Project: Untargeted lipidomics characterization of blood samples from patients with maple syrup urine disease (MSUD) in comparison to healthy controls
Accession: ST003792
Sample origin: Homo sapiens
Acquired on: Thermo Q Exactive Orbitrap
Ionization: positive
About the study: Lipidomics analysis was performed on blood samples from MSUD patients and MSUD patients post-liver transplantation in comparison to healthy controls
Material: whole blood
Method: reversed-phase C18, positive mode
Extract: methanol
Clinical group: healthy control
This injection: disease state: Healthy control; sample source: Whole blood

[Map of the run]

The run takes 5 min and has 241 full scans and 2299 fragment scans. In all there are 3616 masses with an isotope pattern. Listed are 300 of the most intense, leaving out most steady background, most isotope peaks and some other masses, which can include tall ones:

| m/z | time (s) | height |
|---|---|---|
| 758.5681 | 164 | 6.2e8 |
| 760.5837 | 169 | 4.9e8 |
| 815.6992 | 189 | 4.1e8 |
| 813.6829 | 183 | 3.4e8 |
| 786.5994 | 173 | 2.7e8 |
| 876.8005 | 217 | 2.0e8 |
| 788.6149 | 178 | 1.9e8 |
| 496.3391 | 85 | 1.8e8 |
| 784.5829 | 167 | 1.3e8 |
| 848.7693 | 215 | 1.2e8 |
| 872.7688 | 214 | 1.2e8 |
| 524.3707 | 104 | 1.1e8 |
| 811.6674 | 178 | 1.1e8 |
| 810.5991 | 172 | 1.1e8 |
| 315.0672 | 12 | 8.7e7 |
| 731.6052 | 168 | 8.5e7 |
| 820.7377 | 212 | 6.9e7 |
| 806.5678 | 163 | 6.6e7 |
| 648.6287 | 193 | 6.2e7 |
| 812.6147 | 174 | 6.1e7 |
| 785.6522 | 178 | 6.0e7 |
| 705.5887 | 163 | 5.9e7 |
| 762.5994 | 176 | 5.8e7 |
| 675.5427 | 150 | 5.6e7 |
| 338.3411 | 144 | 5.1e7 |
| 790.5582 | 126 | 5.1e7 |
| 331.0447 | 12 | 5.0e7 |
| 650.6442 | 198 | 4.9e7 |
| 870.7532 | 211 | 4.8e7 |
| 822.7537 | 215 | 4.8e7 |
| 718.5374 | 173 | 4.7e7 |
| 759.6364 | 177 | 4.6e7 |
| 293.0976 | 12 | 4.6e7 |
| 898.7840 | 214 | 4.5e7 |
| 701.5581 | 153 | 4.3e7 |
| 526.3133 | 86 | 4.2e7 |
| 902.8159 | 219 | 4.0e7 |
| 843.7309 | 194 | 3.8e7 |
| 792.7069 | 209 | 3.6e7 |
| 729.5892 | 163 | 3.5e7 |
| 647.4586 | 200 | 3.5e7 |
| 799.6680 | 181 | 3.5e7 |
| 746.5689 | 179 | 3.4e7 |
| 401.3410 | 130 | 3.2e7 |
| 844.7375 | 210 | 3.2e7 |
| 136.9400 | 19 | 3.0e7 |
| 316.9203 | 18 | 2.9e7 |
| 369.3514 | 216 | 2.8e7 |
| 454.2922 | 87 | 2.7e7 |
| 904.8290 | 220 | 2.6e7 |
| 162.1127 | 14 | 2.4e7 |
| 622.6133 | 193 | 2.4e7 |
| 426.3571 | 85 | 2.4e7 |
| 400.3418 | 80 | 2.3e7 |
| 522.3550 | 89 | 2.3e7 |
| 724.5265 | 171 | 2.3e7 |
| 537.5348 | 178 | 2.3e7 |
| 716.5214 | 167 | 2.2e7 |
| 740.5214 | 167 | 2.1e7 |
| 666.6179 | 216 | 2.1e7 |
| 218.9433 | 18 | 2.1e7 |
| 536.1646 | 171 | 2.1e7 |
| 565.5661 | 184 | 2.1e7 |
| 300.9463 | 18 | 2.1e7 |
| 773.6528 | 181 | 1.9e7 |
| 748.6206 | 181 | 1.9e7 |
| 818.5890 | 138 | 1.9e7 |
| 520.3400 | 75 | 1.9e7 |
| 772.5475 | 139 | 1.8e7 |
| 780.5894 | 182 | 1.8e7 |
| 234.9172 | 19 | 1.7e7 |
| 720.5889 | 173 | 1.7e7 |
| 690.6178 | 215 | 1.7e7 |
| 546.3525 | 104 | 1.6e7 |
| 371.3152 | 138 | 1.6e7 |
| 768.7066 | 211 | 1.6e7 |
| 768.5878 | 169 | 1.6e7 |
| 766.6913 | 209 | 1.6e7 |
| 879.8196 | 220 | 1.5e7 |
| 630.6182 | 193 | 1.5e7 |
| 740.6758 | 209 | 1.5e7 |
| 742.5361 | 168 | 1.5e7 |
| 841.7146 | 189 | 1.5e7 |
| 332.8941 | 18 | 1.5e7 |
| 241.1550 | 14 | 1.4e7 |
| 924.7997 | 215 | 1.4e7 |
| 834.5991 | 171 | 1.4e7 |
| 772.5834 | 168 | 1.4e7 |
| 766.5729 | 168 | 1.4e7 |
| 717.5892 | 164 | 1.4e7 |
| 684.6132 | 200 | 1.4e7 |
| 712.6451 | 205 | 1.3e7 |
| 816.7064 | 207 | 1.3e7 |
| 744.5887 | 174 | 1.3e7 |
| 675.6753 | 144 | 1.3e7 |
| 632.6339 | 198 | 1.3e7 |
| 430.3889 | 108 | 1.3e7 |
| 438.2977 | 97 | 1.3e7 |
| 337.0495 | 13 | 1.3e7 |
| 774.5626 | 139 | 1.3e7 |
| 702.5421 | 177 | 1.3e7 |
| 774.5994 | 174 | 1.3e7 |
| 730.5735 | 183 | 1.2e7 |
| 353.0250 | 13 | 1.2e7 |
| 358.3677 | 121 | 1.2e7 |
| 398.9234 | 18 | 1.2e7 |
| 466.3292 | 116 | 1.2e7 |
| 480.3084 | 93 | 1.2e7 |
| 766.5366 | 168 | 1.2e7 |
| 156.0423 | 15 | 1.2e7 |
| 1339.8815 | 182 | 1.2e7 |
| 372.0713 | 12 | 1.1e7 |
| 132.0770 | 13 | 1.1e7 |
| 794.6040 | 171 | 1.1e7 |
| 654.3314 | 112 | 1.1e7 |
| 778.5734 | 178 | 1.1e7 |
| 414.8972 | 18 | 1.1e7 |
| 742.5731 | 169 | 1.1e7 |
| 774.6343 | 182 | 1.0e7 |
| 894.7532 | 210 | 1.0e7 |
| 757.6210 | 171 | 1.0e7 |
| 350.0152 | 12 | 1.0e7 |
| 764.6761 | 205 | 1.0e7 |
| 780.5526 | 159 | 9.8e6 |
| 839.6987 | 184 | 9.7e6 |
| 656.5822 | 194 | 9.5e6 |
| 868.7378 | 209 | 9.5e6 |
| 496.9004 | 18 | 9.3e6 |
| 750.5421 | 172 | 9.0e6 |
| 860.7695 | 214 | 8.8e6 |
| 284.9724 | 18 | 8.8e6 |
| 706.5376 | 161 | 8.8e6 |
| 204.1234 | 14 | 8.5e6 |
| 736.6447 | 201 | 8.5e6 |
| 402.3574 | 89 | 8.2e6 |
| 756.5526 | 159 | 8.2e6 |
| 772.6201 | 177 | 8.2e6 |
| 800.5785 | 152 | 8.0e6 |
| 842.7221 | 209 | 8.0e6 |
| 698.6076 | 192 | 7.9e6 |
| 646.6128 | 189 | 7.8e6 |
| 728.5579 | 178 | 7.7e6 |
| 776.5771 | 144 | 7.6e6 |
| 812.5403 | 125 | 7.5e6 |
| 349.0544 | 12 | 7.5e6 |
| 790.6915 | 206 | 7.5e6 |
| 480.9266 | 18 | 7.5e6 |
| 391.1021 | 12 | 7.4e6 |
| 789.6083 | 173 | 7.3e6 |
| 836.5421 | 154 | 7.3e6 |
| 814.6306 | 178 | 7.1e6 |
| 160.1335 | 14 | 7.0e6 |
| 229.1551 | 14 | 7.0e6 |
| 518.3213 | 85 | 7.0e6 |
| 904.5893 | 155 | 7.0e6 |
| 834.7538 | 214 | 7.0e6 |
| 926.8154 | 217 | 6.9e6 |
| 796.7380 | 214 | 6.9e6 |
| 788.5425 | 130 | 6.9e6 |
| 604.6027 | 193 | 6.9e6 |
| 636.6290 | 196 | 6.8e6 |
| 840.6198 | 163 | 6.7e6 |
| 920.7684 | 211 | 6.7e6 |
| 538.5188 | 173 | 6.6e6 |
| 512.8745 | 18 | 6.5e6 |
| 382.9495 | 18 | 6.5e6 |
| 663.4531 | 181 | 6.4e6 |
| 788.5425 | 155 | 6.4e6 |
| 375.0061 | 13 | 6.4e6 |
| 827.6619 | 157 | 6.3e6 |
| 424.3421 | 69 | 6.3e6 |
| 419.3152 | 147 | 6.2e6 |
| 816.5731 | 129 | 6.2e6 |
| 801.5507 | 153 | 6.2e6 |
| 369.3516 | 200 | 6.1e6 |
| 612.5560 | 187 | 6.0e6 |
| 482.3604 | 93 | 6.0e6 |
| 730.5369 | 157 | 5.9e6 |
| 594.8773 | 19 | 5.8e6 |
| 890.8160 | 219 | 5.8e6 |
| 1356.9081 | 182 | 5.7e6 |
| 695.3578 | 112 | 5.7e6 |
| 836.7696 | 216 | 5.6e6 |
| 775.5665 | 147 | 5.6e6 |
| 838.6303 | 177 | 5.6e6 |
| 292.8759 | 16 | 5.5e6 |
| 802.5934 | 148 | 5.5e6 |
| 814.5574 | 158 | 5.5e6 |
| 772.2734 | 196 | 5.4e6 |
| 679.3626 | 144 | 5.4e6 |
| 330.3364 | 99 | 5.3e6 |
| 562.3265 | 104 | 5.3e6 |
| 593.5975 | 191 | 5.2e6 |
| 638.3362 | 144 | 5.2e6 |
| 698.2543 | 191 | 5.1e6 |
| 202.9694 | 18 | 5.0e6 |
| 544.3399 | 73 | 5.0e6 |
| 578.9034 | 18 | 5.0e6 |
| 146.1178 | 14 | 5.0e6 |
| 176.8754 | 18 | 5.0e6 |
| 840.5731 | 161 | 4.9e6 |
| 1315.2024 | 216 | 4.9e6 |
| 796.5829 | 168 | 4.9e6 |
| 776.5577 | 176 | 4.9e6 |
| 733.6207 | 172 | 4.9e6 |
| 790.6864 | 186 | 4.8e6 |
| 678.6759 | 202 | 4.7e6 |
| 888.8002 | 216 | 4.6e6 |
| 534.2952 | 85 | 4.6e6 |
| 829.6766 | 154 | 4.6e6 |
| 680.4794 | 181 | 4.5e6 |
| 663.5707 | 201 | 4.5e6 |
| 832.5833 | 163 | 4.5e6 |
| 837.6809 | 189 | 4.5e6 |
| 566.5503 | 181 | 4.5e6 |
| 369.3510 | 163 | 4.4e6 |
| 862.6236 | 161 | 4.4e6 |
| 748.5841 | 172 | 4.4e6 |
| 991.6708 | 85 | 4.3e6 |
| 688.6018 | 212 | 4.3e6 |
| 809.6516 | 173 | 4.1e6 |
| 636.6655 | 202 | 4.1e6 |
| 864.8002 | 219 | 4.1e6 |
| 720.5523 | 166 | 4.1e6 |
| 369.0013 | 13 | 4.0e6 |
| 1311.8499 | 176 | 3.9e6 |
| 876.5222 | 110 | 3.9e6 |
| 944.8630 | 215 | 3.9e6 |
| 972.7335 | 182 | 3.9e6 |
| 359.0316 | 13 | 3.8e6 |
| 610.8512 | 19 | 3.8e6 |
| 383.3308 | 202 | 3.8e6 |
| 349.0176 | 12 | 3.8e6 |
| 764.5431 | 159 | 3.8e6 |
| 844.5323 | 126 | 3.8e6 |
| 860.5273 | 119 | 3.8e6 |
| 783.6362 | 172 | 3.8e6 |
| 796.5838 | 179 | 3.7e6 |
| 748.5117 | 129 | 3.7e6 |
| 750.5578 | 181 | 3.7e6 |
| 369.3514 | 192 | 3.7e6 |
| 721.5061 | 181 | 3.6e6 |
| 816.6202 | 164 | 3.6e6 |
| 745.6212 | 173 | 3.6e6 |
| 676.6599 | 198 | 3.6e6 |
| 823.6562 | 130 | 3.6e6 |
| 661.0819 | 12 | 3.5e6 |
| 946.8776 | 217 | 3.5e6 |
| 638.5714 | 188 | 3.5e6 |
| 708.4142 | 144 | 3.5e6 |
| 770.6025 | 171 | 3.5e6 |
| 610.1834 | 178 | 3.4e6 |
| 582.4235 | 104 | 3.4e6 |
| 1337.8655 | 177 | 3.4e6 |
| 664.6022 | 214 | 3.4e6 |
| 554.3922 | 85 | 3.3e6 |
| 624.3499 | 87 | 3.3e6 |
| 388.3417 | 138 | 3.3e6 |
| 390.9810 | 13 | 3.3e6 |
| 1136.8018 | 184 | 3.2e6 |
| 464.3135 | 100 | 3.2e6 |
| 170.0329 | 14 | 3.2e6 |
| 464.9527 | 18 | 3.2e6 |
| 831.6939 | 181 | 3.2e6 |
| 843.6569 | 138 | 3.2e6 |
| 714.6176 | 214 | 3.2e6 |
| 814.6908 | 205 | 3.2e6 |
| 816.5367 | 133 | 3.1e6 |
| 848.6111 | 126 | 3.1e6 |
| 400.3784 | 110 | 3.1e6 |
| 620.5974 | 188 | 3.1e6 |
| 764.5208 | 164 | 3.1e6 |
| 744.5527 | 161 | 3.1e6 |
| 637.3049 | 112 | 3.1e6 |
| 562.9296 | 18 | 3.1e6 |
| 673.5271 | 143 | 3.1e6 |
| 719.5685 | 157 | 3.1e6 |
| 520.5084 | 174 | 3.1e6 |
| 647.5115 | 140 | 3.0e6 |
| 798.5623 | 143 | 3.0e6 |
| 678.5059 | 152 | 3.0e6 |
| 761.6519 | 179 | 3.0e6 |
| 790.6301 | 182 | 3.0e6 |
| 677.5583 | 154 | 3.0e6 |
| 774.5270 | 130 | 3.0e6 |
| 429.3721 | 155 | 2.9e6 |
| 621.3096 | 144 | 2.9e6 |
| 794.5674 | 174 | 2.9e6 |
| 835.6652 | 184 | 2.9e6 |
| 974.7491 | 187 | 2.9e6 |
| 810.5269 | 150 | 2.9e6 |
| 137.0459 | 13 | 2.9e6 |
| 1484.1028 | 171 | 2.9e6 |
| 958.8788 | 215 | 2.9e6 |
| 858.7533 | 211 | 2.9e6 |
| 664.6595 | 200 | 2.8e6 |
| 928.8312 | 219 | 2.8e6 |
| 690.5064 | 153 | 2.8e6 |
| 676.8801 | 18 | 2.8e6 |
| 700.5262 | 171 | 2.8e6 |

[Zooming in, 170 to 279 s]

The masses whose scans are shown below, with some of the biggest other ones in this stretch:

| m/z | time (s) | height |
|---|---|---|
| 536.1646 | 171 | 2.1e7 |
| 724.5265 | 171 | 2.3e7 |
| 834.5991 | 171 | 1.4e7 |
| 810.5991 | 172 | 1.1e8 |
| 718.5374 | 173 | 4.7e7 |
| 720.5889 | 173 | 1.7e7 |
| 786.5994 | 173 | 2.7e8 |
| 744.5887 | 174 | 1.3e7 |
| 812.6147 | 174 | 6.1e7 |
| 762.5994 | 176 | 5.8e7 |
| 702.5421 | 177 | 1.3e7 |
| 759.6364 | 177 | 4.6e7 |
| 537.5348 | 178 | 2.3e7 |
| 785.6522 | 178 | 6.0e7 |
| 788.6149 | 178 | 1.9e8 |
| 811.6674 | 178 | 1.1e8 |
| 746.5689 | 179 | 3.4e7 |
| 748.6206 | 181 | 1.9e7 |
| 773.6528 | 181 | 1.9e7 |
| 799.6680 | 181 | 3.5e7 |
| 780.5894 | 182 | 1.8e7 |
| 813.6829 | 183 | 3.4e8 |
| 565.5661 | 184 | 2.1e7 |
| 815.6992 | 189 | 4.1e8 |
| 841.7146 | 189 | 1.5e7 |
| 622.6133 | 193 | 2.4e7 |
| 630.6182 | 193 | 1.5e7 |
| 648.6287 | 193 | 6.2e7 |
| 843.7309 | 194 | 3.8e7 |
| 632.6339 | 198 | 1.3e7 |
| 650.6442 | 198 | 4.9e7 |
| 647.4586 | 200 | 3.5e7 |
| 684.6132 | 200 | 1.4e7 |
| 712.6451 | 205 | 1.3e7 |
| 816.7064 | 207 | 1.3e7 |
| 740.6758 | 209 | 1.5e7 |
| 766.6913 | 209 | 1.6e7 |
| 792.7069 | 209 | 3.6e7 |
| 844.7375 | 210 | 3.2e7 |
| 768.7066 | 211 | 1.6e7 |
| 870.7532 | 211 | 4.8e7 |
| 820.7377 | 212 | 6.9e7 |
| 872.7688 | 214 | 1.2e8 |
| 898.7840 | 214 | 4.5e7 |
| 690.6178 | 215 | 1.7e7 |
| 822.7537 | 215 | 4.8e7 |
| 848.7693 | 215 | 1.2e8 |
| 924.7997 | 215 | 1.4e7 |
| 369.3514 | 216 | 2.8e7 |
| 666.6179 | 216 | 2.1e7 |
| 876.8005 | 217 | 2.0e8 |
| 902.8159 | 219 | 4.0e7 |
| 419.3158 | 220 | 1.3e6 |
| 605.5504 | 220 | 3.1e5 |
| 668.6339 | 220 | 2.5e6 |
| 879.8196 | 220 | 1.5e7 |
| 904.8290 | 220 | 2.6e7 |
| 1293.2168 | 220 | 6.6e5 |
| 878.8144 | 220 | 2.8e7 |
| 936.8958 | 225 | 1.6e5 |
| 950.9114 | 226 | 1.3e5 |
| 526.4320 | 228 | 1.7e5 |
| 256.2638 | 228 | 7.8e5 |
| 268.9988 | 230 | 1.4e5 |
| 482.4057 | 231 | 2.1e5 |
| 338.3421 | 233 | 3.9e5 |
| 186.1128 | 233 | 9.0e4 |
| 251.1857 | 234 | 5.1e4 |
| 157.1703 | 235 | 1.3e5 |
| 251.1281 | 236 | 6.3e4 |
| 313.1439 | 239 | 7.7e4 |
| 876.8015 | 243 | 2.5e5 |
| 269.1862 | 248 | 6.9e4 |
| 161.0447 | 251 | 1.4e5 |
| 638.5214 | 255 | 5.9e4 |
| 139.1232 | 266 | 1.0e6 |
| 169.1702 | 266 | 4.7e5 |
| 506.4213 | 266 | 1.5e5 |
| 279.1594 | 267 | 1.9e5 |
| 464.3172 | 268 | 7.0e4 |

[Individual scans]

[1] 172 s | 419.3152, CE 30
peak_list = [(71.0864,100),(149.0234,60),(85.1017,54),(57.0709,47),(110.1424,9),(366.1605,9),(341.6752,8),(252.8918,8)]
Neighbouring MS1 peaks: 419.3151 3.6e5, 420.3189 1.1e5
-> Level 4: C26H43O4+.
Peak formulas, by exact mass:
  57.0709: C4H9+
  71.0864: C5H11+
  85.1017: C6H13+
  149.0234: C8H5O3+

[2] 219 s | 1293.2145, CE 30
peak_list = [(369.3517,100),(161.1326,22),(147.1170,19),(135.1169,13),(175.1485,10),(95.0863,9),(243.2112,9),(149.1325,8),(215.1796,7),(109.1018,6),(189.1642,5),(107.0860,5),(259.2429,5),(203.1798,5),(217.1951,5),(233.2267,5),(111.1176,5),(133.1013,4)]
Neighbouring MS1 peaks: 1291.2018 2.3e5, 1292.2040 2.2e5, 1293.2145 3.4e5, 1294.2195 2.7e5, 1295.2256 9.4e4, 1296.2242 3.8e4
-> Low-mass fragments fit 161.1326 C12H17+, 149.1325 C11H17+, 147.1170 C11H15+, 135.1169 C10H15+, 109.1018 C8H13+, 95.0863 C7H11+.

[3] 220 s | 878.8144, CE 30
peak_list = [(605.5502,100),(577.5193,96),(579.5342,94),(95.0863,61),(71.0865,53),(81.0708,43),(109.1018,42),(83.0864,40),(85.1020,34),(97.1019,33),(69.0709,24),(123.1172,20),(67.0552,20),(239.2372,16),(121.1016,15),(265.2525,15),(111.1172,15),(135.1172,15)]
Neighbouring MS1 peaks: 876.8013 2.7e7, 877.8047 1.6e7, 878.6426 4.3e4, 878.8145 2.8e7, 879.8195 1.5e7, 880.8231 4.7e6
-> Level 3: TG 52:1 | C55H104O6 | [M+NH4]+.
Peak formulas, by exact mass:
  67.0552: C5H7+
  69.0709: C5H9+
  71.0865: C5H11+
  81.0708: C6H9+
  83.0864: C6H11+
  85.1020: C6H13+
  95.0863: C7H11+
  97.1019: C7H13+
  109.1018: C8H13+
  111.1172: C8H15+
  121.1016: C9H13+
  123.1172: C9H15+
  135.1172: C10H15+
  239.2372: C16H31O+

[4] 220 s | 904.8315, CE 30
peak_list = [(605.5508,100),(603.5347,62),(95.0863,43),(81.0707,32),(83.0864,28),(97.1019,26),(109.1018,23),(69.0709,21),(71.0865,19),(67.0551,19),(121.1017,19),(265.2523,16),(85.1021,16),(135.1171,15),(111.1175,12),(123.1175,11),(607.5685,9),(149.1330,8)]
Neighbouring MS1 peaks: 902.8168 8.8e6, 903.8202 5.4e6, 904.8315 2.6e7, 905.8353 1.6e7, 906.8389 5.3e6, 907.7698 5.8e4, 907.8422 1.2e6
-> triacylglycerol; TG 54:2; C57H106O6; [M+NH4]+.
Peak formulas, by exact mass:
  67.0551: C5H7+
  69.0709: C5H9+
  71.0865: C5H11+
  81.0707: C6H9+
  83.0864: C6H11+
  85.1021: C6H13+
  95.0863: C7H11+
  97.1019: C7H13+
  109.1018: C8H13+
  111.1175: C8H15+
  121.1017: C9H13+
  123.1175: C9H15+
  135.1171: C10H15+
  149.1330: C11H17+
  605.5508: C39H73O4+
  607.5685: C39H75O4+

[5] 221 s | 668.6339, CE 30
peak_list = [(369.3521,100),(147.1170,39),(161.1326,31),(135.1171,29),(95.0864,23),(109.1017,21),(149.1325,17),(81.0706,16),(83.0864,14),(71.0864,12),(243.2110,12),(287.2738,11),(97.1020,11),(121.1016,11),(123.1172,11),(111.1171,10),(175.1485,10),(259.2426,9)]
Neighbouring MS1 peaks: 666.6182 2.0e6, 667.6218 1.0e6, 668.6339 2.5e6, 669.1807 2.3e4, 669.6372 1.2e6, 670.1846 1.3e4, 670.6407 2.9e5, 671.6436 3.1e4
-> Fragments are those of a cholesteryl ester. Mass fits CE 18:1, C45H78O2, as [M+NH4]+.
Peak formulas, by exact mass:
  71.0864: C5H11+
  81.0706: C6H9+
  83.0864: C6H11+
  95.0864: C7H11+
  97.1020: C7H13+
  109.1017: C8H13+
  111.1171: C8H15+
  121.1016: C9H13+
  123.1172: C9H15+
  135.1171: C10H15+
  147.1170: C11H15+
  149.1325: C11H17+
  161.1326: C12H17+
  175.1485: C13H19+
  243.2110: C18H27+
  259.2426: C19H31+
  287.2738: C21H35+
  369.3521: C27H45+

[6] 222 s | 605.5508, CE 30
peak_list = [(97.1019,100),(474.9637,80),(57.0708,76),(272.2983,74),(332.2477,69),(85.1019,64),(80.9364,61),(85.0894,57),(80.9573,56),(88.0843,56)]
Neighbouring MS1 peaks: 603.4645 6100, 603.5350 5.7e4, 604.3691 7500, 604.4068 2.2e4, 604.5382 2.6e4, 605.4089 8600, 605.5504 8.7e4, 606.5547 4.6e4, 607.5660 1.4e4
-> Appears at about the same time as scan 4, whose fragments include this mass, so it may be a piece formed before the scan. From this scan alone: Best ion formula, uncertain: C39H73O4+.

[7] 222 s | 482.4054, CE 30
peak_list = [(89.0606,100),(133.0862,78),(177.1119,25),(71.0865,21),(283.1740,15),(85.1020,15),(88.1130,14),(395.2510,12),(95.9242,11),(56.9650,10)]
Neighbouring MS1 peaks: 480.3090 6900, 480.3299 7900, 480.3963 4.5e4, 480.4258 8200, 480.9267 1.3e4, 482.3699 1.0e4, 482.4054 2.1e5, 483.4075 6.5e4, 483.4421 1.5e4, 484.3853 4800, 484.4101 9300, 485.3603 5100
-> [M+NH4]+ of C25H52O7; a weak lead is CCCCCCCCCCCCCOCCOCCOCCOCCOCCOCCO or something close to it. (p = 0.51). Likely class: Organooxygen compounds.
Candidates for C25H52O7 [M+NH4]+, with the chance of each:
  15% CCCCCCCCCCCCCOCCOCCOCCOCCOCCOCCO
  7% CCCCCCCCCCCC(C)OCCOCCOCCOCCOCCOCCO (in silico)
  78% other
Peak formulas, by exact mass:
  71.0865: C5H11+
  85.1020: C6H13+

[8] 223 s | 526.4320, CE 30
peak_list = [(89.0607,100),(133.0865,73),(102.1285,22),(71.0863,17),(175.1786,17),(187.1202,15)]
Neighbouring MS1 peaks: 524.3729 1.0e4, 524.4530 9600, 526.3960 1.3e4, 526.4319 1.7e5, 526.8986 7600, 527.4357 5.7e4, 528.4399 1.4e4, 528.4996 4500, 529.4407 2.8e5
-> Ion formula C27H60NO8+; adduct and structure open. (p = 1.00).
Peak formulas, by exact mass:
  71.0863: C5H11+

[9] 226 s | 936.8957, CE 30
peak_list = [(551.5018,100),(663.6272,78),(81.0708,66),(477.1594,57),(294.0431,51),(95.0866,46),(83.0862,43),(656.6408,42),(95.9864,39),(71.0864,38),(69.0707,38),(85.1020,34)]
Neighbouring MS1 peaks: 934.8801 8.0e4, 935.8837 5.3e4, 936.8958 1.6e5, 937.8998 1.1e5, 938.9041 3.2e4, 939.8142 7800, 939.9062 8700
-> Best ion formula, uncertain: C59H118NO6+.

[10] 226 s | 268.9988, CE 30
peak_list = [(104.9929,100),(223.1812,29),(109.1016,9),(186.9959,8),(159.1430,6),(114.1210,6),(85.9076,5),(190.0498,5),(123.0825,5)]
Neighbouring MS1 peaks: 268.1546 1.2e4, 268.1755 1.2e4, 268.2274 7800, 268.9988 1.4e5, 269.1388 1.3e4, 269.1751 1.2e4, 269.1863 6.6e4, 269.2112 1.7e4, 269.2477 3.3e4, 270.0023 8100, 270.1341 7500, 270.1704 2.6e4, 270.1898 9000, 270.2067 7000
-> Probably not a sample metabolite as such: salt cluster ion, C6H9O6Na4+. (p = 0.97) The spectrum may be mixed.

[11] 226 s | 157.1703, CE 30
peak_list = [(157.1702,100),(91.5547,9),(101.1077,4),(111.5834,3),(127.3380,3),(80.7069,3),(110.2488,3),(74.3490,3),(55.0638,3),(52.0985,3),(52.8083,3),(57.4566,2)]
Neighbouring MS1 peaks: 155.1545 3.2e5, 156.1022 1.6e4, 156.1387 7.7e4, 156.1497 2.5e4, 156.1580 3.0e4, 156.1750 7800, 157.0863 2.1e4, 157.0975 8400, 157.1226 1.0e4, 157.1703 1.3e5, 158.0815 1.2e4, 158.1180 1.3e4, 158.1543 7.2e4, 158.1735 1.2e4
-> Best ion formula, uncertain: C9H21N2+. A better scan would help confirm this.

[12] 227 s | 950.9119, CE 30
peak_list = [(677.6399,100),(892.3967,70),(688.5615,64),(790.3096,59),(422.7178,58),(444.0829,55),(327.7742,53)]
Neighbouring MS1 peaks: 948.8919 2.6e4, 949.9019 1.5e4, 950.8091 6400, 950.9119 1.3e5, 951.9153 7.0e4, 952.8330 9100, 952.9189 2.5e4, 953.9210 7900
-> Best ion formula, uncertain: C60H120NO6+. Much of the strong signal is not assigned to this ion.

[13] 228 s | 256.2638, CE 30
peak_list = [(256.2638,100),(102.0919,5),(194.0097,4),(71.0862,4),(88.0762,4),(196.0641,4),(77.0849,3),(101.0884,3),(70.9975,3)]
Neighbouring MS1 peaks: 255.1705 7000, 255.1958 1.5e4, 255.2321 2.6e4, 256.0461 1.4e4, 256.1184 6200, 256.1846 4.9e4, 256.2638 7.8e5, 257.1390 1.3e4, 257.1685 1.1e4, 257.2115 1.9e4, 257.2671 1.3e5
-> Ion formula C16H34NO+; adduct and structure open. Possibly formed in the source.

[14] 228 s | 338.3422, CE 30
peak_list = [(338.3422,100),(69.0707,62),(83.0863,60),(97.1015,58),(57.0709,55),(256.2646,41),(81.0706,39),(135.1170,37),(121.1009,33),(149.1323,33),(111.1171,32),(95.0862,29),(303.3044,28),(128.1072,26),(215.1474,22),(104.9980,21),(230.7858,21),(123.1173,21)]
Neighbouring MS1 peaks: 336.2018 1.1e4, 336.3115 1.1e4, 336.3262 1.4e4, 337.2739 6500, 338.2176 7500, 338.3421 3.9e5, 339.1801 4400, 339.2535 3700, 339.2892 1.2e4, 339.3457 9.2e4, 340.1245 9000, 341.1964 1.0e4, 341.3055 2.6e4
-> A weak lead: FA 22:1 amide, C22H43NO, [M+H]+. (p = 0.55).
Peak formulas, by exact mass:
  57.0709: C4H9+
  69.0707: C5H9+
  81.0706: C6H9+
  83.0863: C6H11+
  95.0862: C7H11+
  97.1015: C7H13+
  111.1171: C8H15+
  121.1009: C9H13+
  123.1173: C9H15+
  128.1072: C7H14NO+
  135.1170: C10H15+
  149.1323: C11H17+
  256.2646: C16H34NO+
  338.3422: C22H44NO+ (precursor)

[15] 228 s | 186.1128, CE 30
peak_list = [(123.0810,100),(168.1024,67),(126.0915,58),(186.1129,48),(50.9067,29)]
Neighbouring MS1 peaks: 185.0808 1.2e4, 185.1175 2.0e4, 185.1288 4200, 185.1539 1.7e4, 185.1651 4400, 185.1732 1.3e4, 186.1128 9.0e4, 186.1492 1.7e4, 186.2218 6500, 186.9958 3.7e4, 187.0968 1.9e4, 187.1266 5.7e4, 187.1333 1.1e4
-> Best ion formula, uncertain: C9H16NO3+. (p = 0.88).
Candidates for C9H15NO3 [M+H]+, with the chance of each:
  8% 3-(2-oxoazepan-1-yl)propanoic acid, O=C(O)CCN1CCCCCC1=O
  6% methyl 3-hydroxy-1-azabicyclo[2.2.2]octane-3-carboxylate, COC(=O)C1(O)CN2CCC1CC2
  3% 2-acetyl-5-ethyl-2,5-dimethyl-1,3-oxazolidin-4-one, CCC1(C)OC(C)(C(C)=O)NC1=O
  83% other
Peak formulas, by exact mass:
  123.0810: C8H11O+
  126.0915: C7H12NO+
  168.1024: C9H14NO2+
  186.1129: C9H16NO3+ (precursor)

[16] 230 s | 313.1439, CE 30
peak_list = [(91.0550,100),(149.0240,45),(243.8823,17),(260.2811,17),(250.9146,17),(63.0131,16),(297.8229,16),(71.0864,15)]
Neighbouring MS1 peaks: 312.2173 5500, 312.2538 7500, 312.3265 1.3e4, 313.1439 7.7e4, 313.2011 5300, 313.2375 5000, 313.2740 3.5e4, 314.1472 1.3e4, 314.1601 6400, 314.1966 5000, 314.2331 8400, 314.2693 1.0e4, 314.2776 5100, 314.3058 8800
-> [M+H]+ of C19H20O4; a weak lead is Benzyl butyl phthalate, CCCCOC(=O)c1ccccc1C(=O)OCc1ccccc1 or something close to it. (p = 0.64). Likely class: Benzene and substituted derivatives.
Peak formulas, by exact mass:
  71.0864: C5H11+
  91.0550: C7H7+
  149.0240: C8H5O3+

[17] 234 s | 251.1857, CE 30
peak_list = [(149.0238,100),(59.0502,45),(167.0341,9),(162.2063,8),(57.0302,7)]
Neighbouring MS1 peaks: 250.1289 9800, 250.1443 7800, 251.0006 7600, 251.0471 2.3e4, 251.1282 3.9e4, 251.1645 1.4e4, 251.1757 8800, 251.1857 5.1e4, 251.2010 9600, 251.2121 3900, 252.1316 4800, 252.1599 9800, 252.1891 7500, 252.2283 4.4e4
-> Best ion formula, uncertain: C12H27O5+. Much of the strong signal is not assigned to this ion. The spectrum may be mixed.

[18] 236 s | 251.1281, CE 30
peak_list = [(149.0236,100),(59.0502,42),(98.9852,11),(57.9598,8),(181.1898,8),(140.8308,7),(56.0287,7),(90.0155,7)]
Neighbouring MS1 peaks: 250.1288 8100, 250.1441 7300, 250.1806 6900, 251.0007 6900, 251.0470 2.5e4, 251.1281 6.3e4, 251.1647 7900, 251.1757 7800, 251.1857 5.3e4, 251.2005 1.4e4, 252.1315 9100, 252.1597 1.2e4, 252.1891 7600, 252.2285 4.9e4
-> Likely formula C14H18O4 ([M+H]+, ion C14H19O4+). A better scan would help confirm this. (p = 0.90) The spectrum may be mixed.
Peak formulas, by exact mass:
  59.0502: C3H7O+
  149.0236: C8H5O3+

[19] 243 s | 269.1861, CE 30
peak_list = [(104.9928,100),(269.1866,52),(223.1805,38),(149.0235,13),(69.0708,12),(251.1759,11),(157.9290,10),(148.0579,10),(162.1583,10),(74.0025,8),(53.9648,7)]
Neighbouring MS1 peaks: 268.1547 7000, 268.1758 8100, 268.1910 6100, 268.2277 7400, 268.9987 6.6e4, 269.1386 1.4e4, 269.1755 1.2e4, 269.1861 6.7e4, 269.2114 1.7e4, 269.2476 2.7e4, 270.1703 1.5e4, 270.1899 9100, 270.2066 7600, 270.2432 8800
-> Low-mass fragments fit 69.0708 C5H9+. The spectrum may be mixed.

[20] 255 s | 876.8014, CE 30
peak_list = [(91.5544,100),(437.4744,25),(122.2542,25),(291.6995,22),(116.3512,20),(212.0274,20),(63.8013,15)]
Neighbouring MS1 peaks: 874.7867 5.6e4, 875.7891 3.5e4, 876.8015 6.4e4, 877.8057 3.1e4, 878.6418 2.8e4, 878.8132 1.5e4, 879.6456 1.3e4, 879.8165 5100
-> Best ion formula, uncertain: C55H106NO6+. Much of the strong signal is not assigned to this ion.

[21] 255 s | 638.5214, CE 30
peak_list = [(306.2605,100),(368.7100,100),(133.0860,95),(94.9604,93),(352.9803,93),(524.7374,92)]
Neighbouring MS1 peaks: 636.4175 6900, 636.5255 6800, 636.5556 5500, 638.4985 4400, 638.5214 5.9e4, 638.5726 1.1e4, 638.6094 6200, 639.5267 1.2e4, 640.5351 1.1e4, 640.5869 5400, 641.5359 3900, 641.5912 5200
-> Likely inorganic or metal-containing ion. (p = 0.65)

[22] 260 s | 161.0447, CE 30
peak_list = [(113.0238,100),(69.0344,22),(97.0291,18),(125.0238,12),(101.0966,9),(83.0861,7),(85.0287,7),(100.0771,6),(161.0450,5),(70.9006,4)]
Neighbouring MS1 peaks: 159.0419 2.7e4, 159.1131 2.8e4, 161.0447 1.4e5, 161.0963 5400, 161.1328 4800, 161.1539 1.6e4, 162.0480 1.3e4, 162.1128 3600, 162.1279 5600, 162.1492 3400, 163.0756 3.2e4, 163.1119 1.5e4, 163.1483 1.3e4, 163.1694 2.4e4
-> Best ion formula, uncertain: C6H9O5+. (p = 0.88).
Candidates for C6H8O5 [M+H]+, with the chance of each:
  13% 2-(1,2-dihydroxyethyl)-4-hydroxy-2H-furan-5-one, O=C1OC(C(O)CO)C=C1O
  5% 2-[(1S)-1,2-dihydroxyethyl]-3-hydroxy-2H-furan-5-one, O=C1C=C(O)C(C(O)CO)O1
  82% other
Peak formulas, by exact mass:
  69.0344: C4H5O+
  85.0287: C4H5O2+
  97.0291: C5H5O2+
  113.0238: C5H5O3+
  125.0238: C6H5O3+
  161.0450: C6H9O5+ (precursor)

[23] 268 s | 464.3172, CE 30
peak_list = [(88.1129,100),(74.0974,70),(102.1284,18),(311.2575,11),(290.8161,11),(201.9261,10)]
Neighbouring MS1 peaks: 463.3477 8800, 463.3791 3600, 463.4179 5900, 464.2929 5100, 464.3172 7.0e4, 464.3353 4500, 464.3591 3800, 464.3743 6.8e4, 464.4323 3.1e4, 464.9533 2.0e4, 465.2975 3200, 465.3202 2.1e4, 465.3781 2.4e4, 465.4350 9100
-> Low-mass fragments fit 102.1284 C6H16N+, 88.1129 C5H14N+, 74.0974 C4H12N+. The spectrum may be mixed.

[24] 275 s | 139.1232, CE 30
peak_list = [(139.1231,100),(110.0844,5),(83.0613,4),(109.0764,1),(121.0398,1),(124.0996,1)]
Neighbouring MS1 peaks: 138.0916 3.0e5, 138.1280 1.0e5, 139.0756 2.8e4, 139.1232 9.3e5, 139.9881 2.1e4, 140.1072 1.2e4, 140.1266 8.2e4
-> Likely formula C8H14N2 ([M+H]+, ion C8H15N2+). (p = 0.81).
Peak formulas, by exact mass:
  83.0613: C4H7N2+
  109.0764: C6H9N2+
  139.1231: C8H15N2+ (precursor)

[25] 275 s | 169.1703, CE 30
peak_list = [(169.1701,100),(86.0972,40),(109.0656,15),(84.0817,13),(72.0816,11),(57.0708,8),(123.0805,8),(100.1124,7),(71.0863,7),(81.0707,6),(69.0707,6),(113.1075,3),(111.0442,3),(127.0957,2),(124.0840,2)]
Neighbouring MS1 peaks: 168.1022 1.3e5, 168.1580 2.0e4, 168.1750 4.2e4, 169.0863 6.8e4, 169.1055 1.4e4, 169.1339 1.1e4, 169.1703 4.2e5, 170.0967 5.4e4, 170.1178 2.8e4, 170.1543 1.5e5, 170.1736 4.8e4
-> Likely formula C10H20N2 ([M+H]+, ion C10H21N2+). (p = 0.73).
Peak formulas, by exact mass:
  57.0708: C4H9+
  69.0707: C5H9+
  71.0863: C5H11+
  72.0816: C4H10N+
  81.0707: C6H9+
  84.0817: C5H10N+
  86.0972: C5H12N+
  100.1124: C6H14N+
  113.1075: C6H13N2+
  169.1701: C10H21N2+ (precursor)

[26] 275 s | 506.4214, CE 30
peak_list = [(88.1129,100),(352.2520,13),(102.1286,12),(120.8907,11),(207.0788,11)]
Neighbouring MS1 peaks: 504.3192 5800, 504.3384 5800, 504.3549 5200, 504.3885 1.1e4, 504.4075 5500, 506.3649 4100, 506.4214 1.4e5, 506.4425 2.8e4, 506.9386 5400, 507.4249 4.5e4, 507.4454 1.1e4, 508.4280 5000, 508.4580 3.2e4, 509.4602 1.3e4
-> Low-mass fragments fit 102.1286 C6H16N+, 88.1129 C5H14N+.

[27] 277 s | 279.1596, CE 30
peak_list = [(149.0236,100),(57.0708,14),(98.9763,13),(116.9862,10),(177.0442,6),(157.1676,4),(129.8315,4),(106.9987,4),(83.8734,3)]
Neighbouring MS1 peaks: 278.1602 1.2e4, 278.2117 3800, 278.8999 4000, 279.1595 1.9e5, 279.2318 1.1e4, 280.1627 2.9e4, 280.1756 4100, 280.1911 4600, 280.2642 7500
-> Likely formula C16H22O4 ([M+H]+, ion C16H23O4+). (p = 0.98). Likely class: Benzene and substituted derivatives.
Peak formulas, by exact mass:
  57.0708: C4H9+
  149.0236: C8H5O3+

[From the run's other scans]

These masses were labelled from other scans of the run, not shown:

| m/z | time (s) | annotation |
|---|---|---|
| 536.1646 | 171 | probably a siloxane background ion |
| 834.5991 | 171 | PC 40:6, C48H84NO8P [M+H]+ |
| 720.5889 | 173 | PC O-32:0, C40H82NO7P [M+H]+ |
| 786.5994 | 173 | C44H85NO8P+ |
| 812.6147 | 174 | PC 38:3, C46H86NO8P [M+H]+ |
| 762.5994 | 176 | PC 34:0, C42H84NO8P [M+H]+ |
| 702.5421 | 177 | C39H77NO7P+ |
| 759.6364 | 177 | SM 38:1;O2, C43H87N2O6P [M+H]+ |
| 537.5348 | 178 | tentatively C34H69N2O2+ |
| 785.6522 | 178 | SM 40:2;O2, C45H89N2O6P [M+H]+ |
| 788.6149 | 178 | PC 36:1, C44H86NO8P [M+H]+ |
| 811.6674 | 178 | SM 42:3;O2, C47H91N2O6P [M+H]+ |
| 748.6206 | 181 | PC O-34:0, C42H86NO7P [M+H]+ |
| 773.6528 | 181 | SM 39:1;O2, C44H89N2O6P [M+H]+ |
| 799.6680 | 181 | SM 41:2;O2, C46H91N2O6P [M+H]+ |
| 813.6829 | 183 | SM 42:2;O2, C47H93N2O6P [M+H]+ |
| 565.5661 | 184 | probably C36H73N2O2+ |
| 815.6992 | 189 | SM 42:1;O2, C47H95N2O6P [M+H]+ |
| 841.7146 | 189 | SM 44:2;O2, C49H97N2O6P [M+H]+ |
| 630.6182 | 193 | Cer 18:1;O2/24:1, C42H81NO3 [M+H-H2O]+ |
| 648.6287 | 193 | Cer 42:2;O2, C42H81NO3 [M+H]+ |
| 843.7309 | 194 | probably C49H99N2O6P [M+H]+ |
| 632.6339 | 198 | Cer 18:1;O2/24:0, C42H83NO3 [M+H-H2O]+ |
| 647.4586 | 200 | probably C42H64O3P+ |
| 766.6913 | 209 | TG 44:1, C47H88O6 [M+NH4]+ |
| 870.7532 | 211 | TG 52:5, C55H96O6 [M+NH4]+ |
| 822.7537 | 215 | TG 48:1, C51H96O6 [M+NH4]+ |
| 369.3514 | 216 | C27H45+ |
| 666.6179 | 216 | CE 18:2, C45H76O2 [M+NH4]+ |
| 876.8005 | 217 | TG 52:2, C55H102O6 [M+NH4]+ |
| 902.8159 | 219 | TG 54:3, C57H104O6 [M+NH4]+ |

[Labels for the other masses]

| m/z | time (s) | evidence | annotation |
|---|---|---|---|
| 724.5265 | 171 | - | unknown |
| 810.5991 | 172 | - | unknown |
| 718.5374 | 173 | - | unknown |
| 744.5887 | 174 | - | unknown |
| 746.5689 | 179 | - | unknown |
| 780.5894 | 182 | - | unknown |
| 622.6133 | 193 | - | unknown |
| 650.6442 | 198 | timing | probably [M+H]+ of the molecule that gives 632.6339 (Cer 18:1;O2/24:0) |
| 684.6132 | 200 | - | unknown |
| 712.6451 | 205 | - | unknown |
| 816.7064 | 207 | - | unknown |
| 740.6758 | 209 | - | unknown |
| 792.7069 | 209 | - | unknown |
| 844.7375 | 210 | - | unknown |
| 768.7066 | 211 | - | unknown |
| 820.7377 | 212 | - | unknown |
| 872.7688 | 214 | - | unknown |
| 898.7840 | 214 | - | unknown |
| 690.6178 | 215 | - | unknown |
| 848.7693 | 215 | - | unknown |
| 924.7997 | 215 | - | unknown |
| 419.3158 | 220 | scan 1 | C26H43O4+ |
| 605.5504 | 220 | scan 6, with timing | C39H73O4+, probably an in-source fragment of the molecule that gives 904.8290 (TG 54:2) |
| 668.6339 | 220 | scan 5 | CE 18:1, C45H78O2 [M+NH4]+ |
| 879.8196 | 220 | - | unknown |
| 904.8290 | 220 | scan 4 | TG 54:2, C57H106O6 [M+NH4]+ |
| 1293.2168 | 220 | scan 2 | unknown |
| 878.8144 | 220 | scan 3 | TG 52:1, C55H104O6 [M+NH4]+ |
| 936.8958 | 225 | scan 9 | tentatively C59H118NO6+ |
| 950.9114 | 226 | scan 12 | tentatively C60H120NO6+ (the spectrum may be mixed) |
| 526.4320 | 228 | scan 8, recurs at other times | C27H60NO8+ (perhaps background, or a peak's tail) |
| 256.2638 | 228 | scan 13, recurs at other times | probably C16H34NO+ (perhaps background, or a peak's tail) |
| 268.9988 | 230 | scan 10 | probably a salt cluster ion |
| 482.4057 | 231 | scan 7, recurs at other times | tentatively CCCCCCCCCCCCCOCCOCCOCCOCCOCCOCCO or an isomer, C25H52O7 [M+NH4]+, usually a lab contaminant (perhaps background, or a peak's tail) |
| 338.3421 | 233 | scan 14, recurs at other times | tentatively FA 22:1 amide, C22H43NO [M+H]+, usually a lab contaminant (perhaps background, or a peak's tail) |
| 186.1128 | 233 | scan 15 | tentatively C9H16NO3+ |
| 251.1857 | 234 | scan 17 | tentatively C12H27O5+ (the spectrum may be mixed) |
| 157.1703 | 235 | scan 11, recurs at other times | tentatively C9H21N2+ (perhaps background, or a peak's tail) |
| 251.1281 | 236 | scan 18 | probably C14H18O4 [M+H]+ (the spectrum may be mixed) |
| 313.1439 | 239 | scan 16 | tentatively Benzyl butyl phthalate or an isomer, C19H20O4 [M+H]+, usually a lab contaminant |
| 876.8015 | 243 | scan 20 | tentatively C55H106NO6+ (the spectrum may be mixed) |
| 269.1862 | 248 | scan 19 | unknown |
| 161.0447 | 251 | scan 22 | tentatively C6H9O5+ |
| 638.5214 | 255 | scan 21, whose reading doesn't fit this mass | unknown |
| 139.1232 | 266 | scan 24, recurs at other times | probably C8H14N2 [M+H]+ (perhaps background, or a peak's tail) |
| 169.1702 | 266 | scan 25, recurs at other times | probably C10H20N2 [M+H]+ (perhaps background, or a peak's tail) |
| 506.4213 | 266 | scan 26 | unknown |
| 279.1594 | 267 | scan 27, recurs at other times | probably C16H22O4 [M+H]+ (perhaps background, or a peak's tail) |
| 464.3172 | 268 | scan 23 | unknown |

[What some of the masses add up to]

- At 198 s, 2 masses probably come from one molecule, Cer 18:1;O2/24:0 (C42H83NO3): 632.6339 [M+H-H2O]+ and 650.6442 [M+H]+.
- At 220 s, 2 masses probably come from one molecule, TG 54:2 (C57H106O6): 904.8290 [M+NH4]+ and 605.5504 fragment.